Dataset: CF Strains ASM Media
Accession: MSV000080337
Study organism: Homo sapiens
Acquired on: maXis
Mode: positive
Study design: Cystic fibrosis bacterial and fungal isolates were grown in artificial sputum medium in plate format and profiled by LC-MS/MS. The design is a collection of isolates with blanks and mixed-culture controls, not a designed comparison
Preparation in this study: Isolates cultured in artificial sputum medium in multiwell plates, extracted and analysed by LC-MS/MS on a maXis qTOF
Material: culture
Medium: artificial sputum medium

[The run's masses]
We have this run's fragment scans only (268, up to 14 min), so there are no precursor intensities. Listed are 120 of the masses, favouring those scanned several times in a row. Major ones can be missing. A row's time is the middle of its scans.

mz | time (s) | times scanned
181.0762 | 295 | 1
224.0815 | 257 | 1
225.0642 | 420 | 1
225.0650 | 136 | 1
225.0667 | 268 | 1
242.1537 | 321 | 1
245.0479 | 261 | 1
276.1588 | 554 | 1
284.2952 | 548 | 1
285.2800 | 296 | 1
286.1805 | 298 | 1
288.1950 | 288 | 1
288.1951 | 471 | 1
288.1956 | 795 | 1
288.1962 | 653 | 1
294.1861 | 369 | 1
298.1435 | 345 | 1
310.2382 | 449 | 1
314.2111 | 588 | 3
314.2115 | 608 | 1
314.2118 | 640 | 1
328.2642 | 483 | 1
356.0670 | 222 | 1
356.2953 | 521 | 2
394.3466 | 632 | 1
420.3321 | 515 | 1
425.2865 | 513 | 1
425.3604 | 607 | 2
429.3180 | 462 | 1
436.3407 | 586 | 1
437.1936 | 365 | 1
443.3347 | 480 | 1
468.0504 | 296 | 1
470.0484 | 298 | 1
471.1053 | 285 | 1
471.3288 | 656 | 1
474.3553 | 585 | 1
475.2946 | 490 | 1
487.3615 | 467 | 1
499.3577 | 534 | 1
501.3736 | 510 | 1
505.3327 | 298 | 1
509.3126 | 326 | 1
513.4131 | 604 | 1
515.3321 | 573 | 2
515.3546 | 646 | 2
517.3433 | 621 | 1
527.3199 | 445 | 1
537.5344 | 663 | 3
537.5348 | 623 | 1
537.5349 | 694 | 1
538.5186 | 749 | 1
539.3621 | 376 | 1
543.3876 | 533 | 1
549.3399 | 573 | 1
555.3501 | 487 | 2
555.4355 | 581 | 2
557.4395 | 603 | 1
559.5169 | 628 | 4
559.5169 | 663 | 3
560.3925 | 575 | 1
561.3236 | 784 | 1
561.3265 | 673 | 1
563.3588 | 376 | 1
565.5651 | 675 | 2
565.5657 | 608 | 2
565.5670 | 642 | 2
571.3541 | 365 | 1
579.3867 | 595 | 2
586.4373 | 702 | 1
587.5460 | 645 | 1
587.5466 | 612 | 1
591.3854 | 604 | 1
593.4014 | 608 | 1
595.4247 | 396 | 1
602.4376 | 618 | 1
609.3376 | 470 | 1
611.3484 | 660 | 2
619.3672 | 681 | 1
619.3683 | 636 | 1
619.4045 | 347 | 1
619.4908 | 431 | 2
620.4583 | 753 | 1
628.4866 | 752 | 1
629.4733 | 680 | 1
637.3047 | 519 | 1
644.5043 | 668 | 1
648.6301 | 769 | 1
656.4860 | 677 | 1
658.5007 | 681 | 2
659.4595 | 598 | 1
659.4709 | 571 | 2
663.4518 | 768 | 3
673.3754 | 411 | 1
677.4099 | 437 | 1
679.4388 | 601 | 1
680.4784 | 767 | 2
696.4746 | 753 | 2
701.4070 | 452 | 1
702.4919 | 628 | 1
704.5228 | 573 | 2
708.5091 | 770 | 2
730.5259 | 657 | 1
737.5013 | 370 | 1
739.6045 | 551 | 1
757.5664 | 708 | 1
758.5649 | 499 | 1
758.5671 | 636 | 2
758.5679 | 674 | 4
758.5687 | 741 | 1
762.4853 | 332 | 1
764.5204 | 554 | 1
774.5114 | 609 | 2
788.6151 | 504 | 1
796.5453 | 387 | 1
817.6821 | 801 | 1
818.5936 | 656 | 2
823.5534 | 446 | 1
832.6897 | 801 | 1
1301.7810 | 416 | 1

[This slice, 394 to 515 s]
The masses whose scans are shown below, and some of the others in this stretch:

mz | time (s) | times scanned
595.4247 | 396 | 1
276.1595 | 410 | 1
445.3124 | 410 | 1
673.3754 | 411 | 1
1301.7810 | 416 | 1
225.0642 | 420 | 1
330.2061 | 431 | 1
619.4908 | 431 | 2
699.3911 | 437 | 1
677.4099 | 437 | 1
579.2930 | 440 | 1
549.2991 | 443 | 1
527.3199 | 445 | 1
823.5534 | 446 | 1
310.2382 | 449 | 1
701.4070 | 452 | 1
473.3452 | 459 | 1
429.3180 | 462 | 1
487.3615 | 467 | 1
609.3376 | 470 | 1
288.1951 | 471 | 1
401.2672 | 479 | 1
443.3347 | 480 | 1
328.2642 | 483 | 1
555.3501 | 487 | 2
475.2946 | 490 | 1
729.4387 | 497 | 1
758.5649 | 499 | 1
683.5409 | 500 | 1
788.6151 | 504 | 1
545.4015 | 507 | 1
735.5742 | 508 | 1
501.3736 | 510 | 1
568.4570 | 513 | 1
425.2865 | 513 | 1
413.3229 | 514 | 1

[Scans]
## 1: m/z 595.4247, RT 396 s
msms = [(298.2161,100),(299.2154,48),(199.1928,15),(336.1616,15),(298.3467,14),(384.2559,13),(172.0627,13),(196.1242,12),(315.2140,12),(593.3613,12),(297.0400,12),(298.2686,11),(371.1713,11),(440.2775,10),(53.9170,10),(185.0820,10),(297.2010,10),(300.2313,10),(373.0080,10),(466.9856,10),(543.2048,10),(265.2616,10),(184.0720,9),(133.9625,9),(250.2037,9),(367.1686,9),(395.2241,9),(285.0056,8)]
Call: Ion formula probably C40H55N2O2+. A better scan would help confirm this. Estimated probability 0.79.

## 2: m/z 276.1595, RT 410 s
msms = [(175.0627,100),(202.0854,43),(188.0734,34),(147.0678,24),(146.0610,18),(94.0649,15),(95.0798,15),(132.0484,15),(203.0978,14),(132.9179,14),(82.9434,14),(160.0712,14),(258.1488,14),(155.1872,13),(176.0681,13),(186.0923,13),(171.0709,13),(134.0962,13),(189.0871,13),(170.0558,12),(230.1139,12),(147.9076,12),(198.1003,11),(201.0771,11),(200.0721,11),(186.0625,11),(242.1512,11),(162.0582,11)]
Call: Mass differences fit H2O to 258.1488. Ion C16H22NO3+, likely [M+H]+ of C16H21NO3; structure open.

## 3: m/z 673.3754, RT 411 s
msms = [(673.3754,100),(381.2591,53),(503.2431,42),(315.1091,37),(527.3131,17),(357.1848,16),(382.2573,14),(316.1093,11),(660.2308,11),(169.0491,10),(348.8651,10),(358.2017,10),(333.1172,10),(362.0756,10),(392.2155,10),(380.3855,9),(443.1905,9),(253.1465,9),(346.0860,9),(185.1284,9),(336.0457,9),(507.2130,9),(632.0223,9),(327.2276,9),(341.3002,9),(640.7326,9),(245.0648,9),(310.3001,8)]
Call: Ion formula probably C32H58NaO13+. Estimated probability 0.62.
Chance of each structure for C32H58O13 [M+Na]+:
  Rha-Rha-C10-C10, CCCCCCCC(CC(=O)O)OC(=O)CC(CCCCCCC)OC1OC(C)C(O)C(O)C1OC1OC(C)C(O)C(O)C1O: 38%
  CCCCCCCC(CC(=O)O)OC(=O)CC(CCCCCCC)OC1OC(C)C(O)C(OC2OC(C)C(O)C(O)C2O)C1O: 9%
  CCCCCC(C)C(CC(=O)O)OC(=O)CC(OC1OC(C)C(O)C(O)C1OC1OC(C)C(O)C(O)C1O)C(C)CCCCC: 4%
  none of these: 49%

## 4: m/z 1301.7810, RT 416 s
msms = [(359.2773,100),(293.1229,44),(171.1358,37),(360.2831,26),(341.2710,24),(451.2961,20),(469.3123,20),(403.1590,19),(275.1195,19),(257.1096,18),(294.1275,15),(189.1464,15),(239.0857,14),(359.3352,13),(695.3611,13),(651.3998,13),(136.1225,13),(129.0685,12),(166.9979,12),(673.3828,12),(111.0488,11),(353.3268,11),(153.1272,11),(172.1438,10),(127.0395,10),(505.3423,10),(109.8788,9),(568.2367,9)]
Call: Ion C64H117O26+, likely [M+H]+ of C64H116O26; structure open. A better scan would help confirm this. Estimated probability 0.75.

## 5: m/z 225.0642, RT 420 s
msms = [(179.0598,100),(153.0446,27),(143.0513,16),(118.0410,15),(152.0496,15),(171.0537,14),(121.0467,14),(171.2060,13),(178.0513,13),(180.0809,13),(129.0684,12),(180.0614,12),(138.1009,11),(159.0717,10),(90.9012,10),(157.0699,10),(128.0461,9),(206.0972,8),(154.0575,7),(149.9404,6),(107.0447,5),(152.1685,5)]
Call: Mass differences fit CH2O2 to 179.0598. Assigned ions: 179.0598 C12H7N2+, 152.0496 C11H6N+. [M+H]+ of C13H8N2O2; a weak lead is phenazine-1-carboxylic acid, O=C(O)c1cccc2nc3ccccc3nc12 or something close to it. Estimated probability 0.65.
Chance of each structure for C13H8N2O2 [M+H]+:
  phenazine-1-carboxylic acid, O=C(O)c1cccc2nc3ccccc3nc12: 43%
  none of these: 57%

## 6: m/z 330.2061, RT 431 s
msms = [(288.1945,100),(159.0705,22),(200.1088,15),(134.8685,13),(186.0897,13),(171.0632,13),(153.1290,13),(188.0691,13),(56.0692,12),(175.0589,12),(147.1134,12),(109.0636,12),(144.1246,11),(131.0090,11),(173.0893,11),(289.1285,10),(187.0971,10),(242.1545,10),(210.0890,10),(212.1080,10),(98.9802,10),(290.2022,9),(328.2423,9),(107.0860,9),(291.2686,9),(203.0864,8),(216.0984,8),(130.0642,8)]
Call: Mass differences fit C2H2O to 288.1945. Fragments: 288.1945 C18H26NO2+, 242.1545 C16H20NO+, 212.1080 C14H14NO+, 200.1088 C13H14NO+, 188.0691 C11H10NO2+, 109.0636 C7H9O+. Ion C20H28NO3+, likely [M+H]+ of C20H27NO3; structure open.

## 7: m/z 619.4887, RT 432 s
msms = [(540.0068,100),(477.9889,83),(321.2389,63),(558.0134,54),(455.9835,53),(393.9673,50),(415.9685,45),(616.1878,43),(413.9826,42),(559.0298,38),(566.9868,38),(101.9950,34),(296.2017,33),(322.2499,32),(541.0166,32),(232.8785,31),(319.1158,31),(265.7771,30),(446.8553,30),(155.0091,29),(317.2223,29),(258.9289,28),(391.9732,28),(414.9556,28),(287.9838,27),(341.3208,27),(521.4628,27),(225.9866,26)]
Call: Ion formula probably C36H68NaO6+. A better scan would help confirm this. Much of the strong signal is not assigned to this ion.

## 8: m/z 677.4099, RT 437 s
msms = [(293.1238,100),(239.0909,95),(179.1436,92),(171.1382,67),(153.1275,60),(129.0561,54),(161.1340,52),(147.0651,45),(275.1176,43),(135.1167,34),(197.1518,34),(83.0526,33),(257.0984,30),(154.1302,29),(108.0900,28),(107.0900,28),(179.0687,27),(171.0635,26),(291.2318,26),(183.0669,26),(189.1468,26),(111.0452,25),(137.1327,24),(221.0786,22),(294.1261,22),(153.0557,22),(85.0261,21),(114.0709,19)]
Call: Assigned product ions: 293.1238 C12H21O8+, 239.0909 C12H15O5+, 179.1436 C12H19O+, 171.1382 C10H19O2+. Ion C34H61O13+, likely [M+H]+ of C34H60O13; structure open.

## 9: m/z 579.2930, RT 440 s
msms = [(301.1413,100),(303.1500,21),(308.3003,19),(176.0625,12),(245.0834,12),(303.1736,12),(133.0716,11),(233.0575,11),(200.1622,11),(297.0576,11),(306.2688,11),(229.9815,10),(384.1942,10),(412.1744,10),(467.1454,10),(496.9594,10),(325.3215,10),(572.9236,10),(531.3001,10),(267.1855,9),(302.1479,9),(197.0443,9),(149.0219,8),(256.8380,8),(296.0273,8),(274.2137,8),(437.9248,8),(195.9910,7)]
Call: Ion formula probably C32H44NaO8+. A better scan would help confirm this. Estimated probability 0.75.

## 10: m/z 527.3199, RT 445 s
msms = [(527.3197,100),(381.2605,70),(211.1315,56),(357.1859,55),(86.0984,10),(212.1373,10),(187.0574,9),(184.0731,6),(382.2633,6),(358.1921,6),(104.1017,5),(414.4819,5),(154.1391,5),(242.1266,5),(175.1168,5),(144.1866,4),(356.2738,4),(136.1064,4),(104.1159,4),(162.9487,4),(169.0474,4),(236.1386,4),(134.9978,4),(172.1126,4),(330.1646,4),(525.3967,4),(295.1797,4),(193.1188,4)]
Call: Mass differences fit C6H10O4 to 381.2605. [M+Na]+ of C26H48O9; probably Rha-C10-C10, CCCCCCCC(CC(=O)O)OC(=O)CC(CCCCCCC)OC1OC(C)C(O)C(O)C1O or a near isomer. Estimated probability 0.77. Class: Fatty Acyls.

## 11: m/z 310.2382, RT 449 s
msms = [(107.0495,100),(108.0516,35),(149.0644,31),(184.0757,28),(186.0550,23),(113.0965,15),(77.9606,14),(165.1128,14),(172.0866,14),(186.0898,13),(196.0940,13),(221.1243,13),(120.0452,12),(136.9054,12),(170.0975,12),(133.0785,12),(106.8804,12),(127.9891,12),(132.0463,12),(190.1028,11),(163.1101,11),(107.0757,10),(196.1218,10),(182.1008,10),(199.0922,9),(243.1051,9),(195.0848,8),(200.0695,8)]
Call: Ion formula probably C18H32NO3+. Much of the strong signal is not assigned to this ion.

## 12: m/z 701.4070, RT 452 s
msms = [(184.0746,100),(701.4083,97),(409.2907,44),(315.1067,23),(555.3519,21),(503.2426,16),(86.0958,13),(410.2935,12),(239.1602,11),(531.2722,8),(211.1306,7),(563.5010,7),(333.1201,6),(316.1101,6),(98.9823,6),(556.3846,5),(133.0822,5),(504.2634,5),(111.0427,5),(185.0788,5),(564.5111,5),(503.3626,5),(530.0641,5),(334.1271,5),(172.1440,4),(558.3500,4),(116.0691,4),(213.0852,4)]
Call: Mass differences fit C6H10O4 to 555.3519. Low-mass fragments fit 86.0958 C5H12N+. Tentative formulas, best first: C42H55F2N4OS+ 0.30. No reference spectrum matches.

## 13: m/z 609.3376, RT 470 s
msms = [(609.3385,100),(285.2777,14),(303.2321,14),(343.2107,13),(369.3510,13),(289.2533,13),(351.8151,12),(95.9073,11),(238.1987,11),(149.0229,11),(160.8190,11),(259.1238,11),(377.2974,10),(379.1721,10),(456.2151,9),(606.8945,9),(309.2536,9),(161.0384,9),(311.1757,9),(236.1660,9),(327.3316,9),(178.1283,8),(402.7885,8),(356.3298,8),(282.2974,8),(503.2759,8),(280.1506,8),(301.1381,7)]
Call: Ion formula probably C34H50NaO8+. This ion alone may not settle the call.

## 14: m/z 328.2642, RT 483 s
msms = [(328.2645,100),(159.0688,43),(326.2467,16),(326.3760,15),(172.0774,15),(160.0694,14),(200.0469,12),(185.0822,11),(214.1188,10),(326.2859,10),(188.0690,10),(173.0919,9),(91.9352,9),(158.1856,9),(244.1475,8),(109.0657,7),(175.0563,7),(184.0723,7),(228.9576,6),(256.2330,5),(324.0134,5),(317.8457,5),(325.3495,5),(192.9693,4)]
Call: Ion formula probably C22H34NO+. A better scan would help confirm this.

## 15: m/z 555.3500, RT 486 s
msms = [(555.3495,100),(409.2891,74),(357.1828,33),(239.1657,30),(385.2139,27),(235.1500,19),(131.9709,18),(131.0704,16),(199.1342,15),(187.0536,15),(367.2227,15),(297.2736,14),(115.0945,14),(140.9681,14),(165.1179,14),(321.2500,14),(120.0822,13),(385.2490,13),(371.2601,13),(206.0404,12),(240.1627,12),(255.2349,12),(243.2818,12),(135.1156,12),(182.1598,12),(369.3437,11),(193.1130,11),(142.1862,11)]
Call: Mass differences fit C6H10O4 to 409.2891. Formula: undetermined. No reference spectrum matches.

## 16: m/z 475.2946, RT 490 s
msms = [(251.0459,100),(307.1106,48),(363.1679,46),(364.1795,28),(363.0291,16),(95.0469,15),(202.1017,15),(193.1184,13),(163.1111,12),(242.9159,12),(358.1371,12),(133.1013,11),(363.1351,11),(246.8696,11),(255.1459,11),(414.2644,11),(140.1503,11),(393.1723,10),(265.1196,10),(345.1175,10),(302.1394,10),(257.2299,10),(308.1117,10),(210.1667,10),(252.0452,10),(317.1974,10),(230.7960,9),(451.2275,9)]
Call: Ion formula probably C28H44O4P+. A better scan would help confirm this.

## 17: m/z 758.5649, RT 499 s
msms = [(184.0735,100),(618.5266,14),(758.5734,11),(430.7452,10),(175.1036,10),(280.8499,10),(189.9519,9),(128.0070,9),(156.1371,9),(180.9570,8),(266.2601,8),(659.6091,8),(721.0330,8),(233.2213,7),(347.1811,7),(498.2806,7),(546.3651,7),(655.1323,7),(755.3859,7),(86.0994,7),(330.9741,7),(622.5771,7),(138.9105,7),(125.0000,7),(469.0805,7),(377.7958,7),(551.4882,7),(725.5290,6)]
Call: Ion C42H81NO8P+, likely [M+H]+ of C42H80NO8P; structure open. Estimated probability 0.75. Class: Glycerophospholipids.

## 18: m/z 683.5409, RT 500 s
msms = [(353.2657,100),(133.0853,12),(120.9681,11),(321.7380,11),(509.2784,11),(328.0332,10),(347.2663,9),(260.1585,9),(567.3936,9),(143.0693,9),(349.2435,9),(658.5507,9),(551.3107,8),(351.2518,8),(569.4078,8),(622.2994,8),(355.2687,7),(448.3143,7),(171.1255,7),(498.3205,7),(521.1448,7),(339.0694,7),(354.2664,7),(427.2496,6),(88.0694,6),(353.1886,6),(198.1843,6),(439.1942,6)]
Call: Ion formula probably C38H76NaO8+. A better scan would help confirm this. Estimated probability 0.85.

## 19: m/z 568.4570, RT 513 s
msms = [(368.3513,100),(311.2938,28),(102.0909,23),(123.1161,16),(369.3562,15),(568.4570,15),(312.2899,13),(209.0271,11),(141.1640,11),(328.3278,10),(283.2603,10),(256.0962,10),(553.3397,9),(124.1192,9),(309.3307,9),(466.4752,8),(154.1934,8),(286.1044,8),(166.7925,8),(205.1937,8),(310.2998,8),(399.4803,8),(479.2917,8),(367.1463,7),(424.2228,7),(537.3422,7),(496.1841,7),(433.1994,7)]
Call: Ion formula probably C33H62NO6+. Estimated probability 0.58.

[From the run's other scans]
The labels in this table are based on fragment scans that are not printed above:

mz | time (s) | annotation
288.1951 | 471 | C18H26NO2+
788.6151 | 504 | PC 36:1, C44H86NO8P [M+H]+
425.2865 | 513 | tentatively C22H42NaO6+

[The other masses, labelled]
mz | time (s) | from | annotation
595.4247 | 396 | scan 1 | tentatively C40H55N2O2+
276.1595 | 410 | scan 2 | probably C16H21NO3 [M+H]+
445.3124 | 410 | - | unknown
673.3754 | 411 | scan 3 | tentatively C32H58NaO13+
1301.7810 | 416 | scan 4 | probably C64H116O26 [M+H]+
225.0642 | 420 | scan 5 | tentatively phenazine-1-carboxylic acid or an isomer, C13H8N2O2 [M+H]+
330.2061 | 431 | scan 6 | probably C20H27NO3 [M+H]+
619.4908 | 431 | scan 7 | tentatively C36H68NaO6+ (the spectrum may be mixed)
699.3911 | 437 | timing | probably [M+Na]+ of the molecule that gives 677.4099 (C34H60O13)
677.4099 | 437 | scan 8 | probably C34H60O13 [M+H]+
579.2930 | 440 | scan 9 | tentatively C32H44NaO8+
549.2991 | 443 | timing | probably [M+2Na-H]+ of the molecule that gives 527.3199 (likely Rha-C10-C10 or an isomer)
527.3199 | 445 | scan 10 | likely Rha-C10-C10 or an isomer, C26H48O9 [M+Na]+
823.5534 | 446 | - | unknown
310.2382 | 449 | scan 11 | tentatively C18H32NO3+ (the spectrum may be mixed)
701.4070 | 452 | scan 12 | unknown
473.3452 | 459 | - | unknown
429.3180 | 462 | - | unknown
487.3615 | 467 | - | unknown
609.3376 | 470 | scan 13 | tentatively C34H50NaO8+
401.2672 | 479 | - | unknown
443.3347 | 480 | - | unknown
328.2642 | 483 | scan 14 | tentatively C22H34NO+
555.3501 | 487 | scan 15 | unknown
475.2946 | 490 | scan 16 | tentatively C28H44O4P+
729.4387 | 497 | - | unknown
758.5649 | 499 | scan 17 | probably C42H80NO8P [M+H]+
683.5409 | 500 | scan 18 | tentatively C38H76NaO8+
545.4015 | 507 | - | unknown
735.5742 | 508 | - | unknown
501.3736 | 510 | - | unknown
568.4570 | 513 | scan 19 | tentatively C33H62NO6+
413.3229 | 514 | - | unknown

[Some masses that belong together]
- At 437 s, 2 masses probably come from one molecule, C34H60O13: 677.4099 [M+H]+ and 699.3911 [M+Na]+.
- At 445 s, 2 masses probably come from one molecule, likely Rha-C10-C10 or an isomer (C26H48O9): 527.3199 [M+Na]+ and 549.2991 [M+2Na-H]+.